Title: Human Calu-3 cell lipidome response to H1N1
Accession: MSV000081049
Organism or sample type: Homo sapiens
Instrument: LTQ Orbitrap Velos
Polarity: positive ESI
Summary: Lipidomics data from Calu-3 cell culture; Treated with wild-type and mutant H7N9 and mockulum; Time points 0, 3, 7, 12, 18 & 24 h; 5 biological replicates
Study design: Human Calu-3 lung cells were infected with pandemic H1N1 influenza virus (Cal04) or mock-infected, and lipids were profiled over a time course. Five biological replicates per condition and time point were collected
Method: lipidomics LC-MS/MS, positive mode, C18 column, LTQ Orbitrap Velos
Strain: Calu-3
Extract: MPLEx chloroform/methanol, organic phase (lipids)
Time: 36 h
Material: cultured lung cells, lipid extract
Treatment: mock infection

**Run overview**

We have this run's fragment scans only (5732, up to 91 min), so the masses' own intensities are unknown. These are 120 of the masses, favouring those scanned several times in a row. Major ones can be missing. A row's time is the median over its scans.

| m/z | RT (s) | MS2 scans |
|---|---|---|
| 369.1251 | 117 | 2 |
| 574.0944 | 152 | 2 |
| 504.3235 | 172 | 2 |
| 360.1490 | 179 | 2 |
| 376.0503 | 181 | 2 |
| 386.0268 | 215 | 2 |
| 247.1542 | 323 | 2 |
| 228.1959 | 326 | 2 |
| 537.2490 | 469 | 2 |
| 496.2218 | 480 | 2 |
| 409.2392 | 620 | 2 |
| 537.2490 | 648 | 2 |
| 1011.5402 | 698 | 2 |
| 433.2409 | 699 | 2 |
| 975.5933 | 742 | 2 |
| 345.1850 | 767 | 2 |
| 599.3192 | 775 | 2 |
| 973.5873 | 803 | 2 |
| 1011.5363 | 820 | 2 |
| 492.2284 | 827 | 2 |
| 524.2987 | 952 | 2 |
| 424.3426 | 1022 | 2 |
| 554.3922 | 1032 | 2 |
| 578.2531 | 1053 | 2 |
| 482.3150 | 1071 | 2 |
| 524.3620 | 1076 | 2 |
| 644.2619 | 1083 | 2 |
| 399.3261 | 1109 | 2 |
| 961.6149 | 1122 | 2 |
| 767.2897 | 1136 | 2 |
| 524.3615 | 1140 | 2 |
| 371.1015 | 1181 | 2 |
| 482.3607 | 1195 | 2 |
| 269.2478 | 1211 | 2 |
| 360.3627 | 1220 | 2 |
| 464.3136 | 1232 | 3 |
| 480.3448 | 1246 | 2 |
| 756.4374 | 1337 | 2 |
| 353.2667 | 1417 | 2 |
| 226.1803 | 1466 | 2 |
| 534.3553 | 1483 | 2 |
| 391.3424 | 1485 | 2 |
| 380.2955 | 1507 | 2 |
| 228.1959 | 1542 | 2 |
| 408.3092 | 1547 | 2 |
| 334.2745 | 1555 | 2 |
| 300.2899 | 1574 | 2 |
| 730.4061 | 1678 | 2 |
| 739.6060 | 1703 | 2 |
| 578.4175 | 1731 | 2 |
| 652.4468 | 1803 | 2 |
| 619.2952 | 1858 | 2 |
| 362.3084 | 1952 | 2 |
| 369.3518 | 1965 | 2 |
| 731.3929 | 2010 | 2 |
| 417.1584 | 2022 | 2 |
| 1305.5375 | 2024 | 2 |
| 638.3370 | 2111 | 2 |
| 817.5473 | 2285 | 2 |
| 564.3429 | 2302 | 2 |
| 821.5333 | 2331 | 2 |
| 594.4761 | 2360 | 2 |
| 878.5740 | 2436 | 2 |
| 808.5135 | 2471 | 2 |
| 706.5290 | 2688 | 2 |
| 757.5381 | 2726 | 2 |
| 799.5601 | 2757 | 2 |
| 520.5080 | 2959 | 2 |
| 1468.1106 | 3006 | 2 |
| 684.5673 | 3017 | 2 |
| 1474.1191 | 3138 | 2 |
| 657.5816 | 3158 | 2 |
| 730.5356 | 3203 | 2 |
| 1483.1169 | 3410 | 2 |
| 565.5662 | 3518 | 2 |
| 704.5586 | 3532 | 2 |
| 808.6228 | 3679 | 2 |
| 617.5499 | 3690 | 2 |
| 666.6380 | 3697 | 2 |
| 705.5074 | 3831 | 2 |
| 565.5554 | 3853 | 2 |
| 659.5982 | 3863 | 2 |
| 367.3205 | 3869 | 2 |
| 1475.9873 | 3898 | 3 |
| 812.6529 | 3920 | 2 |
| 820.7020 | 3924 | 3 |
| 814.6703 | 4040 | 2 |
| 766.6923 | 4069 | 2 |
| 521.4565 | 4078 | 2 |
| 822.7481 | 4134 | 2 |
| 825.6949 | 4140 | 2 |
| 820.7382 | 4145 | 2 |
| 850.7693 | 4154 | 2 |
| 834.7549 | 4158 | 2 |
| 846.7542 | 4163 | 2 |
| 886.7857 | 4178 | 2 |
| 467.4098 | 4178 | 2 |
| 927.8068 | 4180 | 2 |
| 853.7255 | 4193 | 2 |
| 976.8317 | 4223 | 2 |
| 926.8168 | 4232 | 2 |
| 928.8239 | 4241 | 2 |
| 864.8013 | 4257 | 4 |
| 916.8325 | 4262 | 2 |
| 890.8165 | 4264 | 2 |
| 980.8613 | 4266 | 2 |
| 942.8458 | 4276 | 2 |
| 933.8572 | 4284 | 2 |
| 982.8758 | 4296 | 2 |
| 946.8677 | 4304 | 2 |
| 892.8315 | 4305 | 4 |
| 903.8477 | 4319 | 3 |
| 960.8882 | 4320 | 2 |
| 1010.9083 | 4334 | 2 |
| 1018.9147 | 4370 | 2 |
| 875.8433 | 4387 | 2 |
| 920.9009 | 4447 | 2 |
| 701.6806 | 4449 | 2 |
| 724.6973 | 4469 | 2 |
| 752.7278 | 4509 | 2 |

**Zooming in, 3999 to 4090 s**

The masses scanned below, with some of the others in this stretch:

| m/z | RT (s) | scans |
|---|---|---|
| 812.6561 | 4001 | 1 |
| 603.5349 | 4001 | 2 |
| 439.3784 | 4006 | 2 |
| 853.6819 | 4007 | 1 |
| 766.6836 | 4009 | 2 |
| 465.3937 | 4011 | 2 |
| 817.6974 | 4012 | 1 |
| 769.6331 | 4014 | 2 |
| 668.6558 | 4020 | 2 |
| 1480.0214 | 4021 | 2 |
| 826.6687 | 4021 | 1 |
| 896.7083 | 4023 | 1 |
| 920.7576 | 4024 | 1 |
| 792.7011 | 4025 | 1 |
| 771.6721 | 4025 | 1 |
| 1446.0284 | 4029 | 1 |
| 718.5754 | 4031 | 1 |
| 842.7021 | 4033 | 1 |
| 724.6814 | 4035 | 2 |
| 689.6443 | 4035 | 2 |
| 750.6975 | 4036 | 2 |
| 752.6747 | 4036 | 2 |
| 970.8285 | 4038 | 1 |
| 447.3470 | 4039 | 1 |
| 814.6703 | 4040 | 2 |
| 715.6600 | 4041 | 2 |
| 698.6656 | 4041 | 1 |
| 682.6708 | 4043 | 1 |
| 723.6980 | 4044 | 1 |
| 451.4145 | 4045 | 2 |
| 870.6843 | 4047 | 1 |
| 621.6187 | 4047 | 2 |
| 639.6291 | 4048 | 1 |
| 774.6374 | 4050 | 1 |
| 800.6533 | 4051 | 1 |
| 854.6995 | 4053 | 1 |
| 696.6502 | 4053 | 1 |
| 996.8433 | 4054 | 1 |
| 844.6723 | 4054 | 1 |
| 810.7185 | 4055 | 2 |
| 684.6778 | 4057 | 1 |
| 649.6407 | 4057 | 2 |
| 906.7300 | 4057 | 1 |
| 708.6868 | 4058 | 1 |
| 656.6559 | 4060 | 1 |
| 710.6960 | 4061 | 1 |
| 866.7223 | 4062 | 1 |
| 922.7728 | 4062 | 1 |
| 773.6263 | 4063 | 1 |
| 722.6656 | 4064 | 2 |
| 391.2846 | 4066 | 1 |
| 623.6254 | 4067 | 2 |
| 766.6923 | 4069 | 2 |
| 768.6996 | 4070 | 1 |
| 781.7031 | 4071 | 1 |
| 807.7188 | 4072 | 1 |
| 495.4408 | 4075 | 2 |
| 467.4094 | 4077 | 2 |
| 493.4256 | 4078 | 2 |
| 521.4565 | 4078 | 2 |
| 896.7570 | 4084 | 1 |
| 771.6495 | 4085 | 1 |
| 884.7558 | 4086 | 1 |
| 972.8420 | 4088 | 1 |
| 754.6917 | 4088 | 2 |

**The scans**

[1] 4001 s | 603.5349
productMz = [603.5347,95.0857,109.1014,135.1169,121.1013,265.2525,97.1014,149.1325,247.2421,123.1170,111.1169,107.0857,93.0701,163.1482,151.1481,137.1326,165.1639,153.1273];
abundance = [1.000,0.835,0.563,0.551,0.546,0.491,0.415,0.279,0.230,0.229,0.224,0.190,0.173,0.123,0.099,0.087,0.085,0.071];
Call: Composition C39H71O4+; not identified further. Confidence 1.00. Likely class: Glycerolipids.
Peak formulas, by exact mass: 93.0701 = C7H9+; 95.0857 = C7H11+; 97.1014 = C7H13+; 107.0857 = C8H11+; 109.1014 = C8H13+; 111.1169 = C8H15+; 121.1013 = C9H13+; 123.1170 = C9H15+; 135.1169 = C10H15+; 137.1326 = C10H17+; 149.1325 = C11H17+; 151.1481 = C11H19+; 153.1273 = C10H17O+; 163.1482 = C12H19+; 165.1639 = C12H21+; 247.2421 = C18H31+; 265.2525 = C18H33O+; 603.5347 = precursor

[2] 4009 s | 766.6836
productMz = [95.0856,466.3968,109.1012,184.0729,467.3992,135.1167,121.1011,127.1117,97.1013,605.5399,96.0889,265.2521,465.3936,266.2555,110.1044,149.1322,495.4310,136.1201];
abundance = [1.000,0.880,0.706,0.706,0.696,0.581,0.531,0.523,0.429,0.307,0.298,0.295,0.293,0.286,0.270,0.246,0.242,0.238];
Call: Fragments with one fitting formula: 149.1322 C11H17+, 135.1167 C10H15+, 127.1117 C8H15O+, 121.1011 C9H13+, 109.1012 C8H13+, 97.1013 C7H13+, 95.0856 C7H11+.

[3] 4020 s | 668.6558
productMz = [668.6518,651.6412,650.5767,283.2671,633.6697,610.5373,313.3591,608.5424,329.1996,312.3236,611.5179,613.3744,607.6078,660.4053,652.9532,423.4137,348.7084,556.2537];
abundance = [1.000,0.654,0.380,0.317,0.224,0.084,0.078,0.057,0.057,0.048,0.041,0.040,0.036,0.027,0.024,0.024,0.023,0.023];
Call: Ion formula probably C42H86NO4+. A better scan would help confirm this. Some main peaks are unassigned, so the spectrum may be mixed.

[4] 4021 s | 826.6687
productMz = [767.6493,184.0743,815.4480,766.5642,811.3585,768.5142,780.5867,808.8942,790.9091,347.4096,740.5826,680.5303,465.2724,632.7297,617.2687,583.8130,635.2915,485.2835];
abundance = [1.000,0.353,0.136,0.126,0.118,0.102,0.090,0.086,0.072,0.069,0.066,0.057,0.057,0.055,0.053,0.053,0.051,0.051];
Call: Ion formula probably C48H93NO7P+.

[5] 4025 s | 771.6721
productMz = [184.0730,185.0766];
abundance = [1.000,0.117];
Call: Probably SM 40:0;O2, C45H93N2O6P, as [M+H-H2O]+. Confidence 0.71.
Peak formulas, by exact mass: 184.0730 = C5H15NO4P+

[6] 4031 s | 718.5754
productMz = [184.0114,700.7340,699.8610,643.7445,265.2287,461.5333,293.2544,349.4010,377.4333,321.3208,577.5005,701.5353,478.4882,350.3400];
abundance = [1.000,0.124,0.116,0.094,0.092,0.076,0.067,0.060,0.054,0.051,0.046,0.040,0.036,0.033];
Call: Ion formula probably C40H81NO7P+. A better scan would help confirm this.

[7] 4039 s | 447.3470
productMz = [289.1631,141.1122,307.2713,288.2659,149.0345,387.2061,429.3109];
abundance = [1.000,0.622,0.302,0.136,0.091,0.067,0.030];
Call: Ion formula probably C28H47O4+. A better scan would help confirm this. Some main peaks are unassigned, so the spectrum may be mixed.

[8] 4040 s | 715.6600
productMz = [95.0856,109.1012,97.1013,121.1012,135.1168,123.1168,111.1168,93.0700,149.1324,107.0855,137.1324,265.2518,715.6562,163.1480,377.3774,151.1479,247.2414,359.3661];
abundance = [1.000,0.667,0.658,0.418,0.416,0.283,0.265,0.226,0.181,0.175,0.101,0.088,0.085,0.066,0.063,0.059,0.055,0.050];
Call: Likely formula C47H88O5 ([M+H-H2O]+, ion C47H87O4+). Confidence 0.92. Likely class: Glycerolipids.
Peak formulas, by exact mass: 93.0700 = C7H9+; 95.0856 = C7H11+; 97.1013 = C7H13+; 107.0855 = C8H11+; 109.1012 = C8H13+; 111.1168 = C8H15+; 121.1012 = C9H13+; 123.1168 = C9H15+; 135.1168 = C10H15+; 137.1324 = C10H17+; 149.1324 = C11H17+; 151.1479 = C11H19+; 163.1480 = C12H19+; 247.2414 = C18H31+; 265.2518 = C18H33O+; 359.3661 = C26H47+; 377.3774 = C26H49O+; 715.6562 = precursor

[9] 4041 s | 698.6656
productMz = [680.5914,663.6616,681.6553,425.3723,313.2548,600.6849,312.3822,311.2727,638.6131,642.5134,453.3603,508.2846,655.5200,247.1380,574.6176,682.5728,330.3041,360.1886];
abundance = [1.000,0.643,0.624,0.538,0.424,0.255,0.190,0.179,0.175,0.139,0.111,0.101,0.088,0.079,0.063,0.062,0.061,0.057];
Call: Ion formula probably C43H88NO5+.

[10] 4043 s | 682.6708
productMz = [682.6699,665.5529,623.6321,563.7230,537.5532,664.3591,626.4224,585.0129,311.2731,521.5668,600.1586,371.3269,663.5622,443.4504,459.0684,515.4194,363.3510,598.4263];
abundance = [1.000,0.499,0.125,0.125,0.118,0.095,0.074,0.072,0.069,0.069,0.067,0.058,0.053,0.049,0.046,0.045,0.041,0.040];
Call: Ion formula probably C43H88NO4+. A better scan would help confirm this.

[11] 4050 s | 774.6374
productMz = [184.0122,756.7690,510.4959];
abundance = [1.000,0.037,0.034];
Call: Ion formula probably C44H89NO7P+. A better scan would help confirm this. Confidence 0.82.

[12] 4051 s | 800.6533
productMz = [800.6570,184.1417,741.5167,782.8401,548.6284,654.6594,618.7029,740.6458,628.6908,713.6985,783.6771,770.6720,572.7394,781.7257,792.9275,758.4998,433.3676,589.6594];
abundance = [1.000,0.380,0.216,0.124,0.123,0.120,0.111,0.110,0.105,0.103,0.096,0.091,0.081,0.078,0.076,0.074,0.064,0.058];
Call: Ion formula probably C46H91NO7P+. A better scan would help confirm this.

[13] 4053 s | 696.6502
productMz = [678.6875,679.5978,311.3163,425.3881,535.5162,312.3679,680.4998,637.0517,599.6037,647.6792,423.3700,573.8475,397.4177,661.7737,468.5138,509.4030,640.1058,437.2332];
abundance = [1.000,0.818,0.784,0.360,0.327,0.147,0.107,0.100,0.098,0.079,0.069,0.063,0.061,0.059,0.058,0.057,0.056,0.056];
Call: Ion formula probably C43H86NO5+.

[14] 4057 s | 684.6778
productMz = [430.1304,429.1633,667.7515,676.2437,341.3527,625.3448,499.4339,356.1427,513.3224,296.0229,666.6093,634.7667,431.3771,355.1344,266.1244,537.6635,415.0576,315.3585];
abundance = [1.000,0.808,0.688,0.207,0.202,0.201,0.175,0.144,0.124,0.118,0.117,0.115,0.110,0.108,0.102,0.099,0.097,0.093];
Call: Reads as siloxane background ion. A better scan would help confirm this. Confidence 0.93.

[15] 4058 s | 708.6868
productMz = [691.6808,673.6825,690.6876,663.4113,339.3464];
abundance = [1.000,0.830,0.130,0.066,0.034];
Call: Tentatively the lipid Cer 45:1;O3 (C45H89NO4, [M+H]+). Confidence 0.59.

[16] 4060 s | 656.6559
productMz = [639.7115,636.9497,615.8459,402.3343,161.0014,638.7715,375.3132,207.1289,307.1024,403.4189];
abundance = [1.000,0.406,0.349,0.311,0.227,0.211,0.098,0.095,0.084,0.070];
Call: Ion formula probably C41H86NO4+. A better scan would help confirm this.

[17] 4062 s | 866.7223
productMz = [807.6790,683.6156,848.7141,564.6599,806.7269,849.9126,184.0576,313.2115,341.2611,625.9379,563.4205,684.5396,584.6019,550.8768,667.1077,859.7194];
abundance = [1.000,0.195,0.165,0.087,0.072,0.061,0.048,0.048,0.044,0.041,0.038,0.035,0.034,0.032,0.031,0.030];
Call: Ion formula probably C55H96NO6+.

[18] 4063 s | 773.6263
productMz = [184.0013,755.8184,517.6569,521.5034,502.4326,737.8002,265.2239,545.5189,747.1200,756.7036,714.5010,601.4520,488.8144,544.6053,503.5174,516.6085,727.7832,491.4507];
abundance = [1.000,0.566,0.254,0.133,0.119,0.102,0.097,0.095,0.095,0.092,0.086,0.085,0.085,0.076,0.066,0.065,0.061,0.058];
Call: Ion formula probably C44H87NO7P+. The selected precursor is its M+1 isotope peak.

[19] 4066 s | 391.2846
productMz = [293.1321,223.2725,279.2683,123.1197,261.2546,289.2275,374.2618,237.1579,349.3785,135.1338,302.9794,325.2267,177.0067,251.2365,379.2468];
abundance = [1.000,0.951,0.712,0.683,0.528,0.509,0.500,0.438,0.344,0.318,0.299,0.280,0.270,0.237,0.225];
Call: Ion formula probably C24H39O4+. A better scan would help confirm this. Some main peaks are unassigned, so the spectrum may be mixed.

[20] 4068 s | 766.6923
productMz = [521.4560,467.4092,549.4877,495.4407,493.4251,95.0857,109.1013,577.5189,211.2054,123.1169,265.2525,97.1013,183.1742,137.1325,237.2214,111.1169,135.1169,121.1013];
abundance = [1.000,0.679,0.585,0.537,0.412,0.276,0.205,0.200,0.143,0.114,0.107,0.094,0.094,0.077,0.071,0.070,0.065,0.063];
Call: triacylglycerol; TG 44:1; C47H88O6; [M+NH4]+. Only the total of carbons and double bonds is known.
Peak formulas, by exact mass: 95.0857 = C7H11+; 97.1013 = C7H13+; 109.1013 = C8H13+; 111.1169 = C8H15+; 121.1013 = C9H13+; 123.1169 = C9H15+; 135.1169 = C10H15+; 137.1325 = C10H17+; 183.1742 = C12H23O+; 211.2054 = C14H27O+; 237.2214 = C16H29O+; 265.2525 = C18H33O+; 467.4092 = C29H55O4+; 493.4251 = C31H57O4+; 495.4407 = C31H59O4+; 521.4560 = C33H61O4+; 549.4877 = C35H65O4+; 577.5189 = C37H69O4+

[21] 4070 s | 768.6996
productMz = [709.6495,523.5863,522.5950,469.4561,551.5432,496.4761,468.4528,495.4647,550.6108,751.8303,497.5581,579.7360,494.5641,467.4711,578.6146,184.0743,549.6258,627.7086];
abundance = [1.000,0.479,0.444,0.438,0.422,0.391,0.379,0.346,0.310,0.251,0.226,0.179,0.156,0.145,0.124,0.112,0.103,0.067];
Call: Composition C47H92NO6+; not identified further. The selected precursor is its M+2 isotope peak.

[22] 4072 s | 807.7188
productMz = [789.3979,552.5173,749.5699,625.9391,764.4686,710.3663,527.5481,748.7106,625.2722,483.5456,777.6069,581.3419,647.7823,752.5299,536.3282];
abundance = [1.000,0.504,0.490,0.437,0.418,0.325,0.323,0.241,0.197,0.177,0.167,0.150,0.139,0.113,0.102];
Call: Ion formula probably C49H95N2O6+. This ion alone may not settle the call.

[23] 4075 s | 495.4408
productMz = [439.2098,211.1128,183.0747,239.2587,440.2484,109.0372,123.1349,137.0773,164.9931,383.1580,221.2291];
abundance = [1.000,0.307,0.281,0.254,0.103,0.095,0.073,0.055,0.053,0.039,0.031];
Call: Composition C31H59O4+; not identified further. A better scan would help confirm this.

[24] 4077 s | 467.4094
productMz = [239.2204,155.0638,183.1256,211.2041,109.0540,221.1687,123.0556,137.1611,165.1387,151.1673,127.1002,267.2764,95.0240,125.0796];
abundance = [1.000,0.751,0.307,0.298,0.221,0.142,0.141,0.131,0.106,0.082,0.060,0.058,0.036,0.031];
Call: Fragments with one fitting formula: 165.1387 C10H17N2+, 123.0556 C6H7N2O+.

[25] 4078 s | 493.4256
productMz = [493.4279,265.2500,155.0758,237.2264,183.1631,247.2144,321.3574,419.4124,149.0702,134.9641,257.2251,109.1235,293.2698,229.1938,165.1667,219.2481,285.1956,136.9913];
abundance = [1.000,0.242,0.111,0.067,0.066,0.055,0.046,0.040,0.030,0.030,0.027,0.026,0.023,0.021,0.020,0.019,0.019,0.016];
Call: Ion formula probably C31H57O4+. A better scan would help confirm this.

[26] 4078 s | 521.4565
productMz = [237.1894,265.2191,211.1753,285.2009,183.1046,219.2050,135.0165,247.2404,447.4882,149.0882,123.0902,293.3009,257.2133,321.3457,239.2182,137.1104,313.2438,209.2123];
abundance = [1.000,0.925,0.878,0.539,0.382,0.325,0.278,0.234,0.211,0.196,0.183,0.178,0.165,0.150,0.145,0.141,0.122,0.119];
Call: Composition C33H61O4+; not identified further. A better scan would help confirm this.

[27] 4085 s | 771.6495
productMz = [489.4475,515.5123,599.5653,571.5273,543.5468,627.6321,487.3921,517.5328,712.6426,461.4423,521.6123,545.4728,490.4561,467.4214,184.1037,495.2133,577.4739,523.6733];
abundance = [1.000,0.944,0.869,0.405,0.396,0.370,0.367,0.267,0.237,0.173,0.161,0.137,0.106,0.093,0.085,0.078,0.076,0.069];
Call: Composition C47H88NaO6+; not identified further. A better scan would help confirm this.

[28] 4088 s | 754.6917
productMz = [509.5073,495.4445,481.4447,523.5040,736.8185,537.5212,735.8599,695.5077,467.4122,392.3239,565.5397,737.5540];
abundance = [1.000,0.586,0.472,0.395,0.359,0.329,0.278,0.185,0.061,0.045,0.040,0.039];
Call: Ion formula probably C46H92NO6+.

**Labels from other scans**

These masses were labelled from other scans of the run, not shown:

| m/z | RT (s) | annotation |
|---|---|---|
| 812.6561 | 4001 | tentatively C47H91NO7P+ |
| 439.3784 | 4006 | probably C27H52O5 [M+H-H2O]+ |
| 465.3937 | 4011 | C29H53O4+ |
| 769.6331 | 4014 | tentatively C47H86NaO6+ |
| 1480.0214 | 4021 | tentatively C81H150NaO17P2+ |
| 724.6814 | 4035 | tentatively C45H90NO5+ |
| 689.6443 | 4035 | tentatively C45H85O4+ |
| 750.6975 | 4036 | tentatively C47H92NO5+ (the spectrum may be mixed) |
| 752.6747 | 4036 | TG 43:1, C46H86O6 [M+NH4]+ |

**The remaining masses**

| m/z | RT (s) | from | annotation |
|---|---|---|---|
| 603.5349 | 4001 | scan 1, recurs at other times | C39H71O4+ (perhaps background, or a peak's tail) |
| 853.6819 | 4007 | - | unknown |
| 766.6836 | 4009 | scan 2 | unknown |
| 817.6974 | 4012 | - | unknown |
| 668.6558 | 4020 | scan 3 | tentatively C42H86NO4+ (the spectrum may be mixed) |
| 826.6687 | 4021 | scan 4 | tentatively C48H93NO7P+ |
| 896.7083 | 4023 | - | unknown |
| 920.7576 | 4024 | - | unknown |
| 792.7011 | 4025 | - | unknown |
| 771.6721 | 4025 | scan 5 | likely SM 40:0;O2, C45H93N2O6P [M+H-H2O]+ |
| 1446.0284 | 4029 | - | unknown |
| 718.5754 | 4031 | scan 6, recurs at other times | tentatively C40H81NO7P+ (perhaps background, or a peak's tail) |
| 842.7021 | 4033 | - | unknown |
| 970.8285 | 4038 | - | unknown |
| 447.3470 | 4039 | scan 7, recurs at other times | tentatively C28H47O4+ (the spectrum may be mixed) (perhaps background, or a peak's tail) |
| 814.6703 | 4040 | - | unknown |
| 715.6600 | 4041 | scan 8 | probably C47H88O5 [M+H-H2O]+ |
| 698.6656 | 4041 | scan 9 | tentatively C43H88NO5+ |
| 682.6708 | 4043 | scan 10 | tentatively C43H88NO4+ |
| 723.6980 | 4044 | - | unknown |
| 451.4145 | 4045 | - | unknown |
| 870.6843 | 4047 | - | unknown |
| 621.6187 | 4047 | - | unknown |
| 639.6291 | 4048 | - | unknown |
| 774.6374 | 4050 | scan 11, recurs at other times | tentatively C44H89NO7P+ (perhaps background, or a peak's tail) |
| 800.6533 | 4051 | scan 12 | tentatively C46H91NO7P+ |
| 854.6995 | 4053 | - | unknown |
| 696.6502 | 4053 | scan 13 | tentatively C43H86NO5+ |
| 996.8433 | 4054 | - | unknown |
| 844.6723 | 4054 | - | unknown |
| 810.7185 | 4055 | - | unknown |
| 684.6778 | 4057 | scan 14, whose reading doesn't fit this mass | unknown |
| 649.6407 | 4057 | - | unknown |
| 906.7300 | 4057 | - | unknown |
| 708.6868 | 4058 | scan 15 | tentatively Cer 45:1;O3, C45H89NO4 [M+H]+ |
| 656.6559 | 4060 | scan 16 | tentatively C41H86NO4+ |
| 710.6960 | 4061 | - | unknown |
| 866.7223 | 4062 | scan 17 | tentatively C55H96NO6+ |
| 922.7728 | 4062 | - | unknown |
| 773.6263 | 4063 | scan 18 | perhaps an isotope peak of C44H87NO7P+ |
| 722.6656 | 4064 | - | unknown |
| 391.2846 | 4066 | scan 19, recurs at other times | tentatively C24H39O4+ (the spectrum may be mixed) (perhaps background, or a peak's tail) |
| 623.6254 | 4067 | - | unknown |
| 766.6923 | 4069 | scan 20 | TG 44:1, C47H88O6 [M+NH4]+ |
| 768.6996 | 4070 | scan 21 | perhaps an isotope peak of C47H92NO6+ |
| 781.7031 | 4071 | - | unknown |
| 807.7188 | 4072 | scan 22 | tentatively C49H95N2O6+ |
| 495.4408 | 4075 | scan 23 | probably C31H59O4+ |
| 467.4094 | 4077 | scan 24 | unknown |
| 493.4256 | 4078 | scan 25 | tentatively C31H57O4+ |
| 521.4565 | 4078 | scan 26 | probably C33H61O4+ |
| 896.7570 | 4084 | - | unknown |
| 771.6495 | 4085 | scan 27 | probably C47H88NaO6+ |
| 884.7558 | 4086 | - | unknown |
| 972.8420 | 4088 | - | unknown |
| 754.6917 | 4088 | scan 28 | tentatively C46H92NO6+ |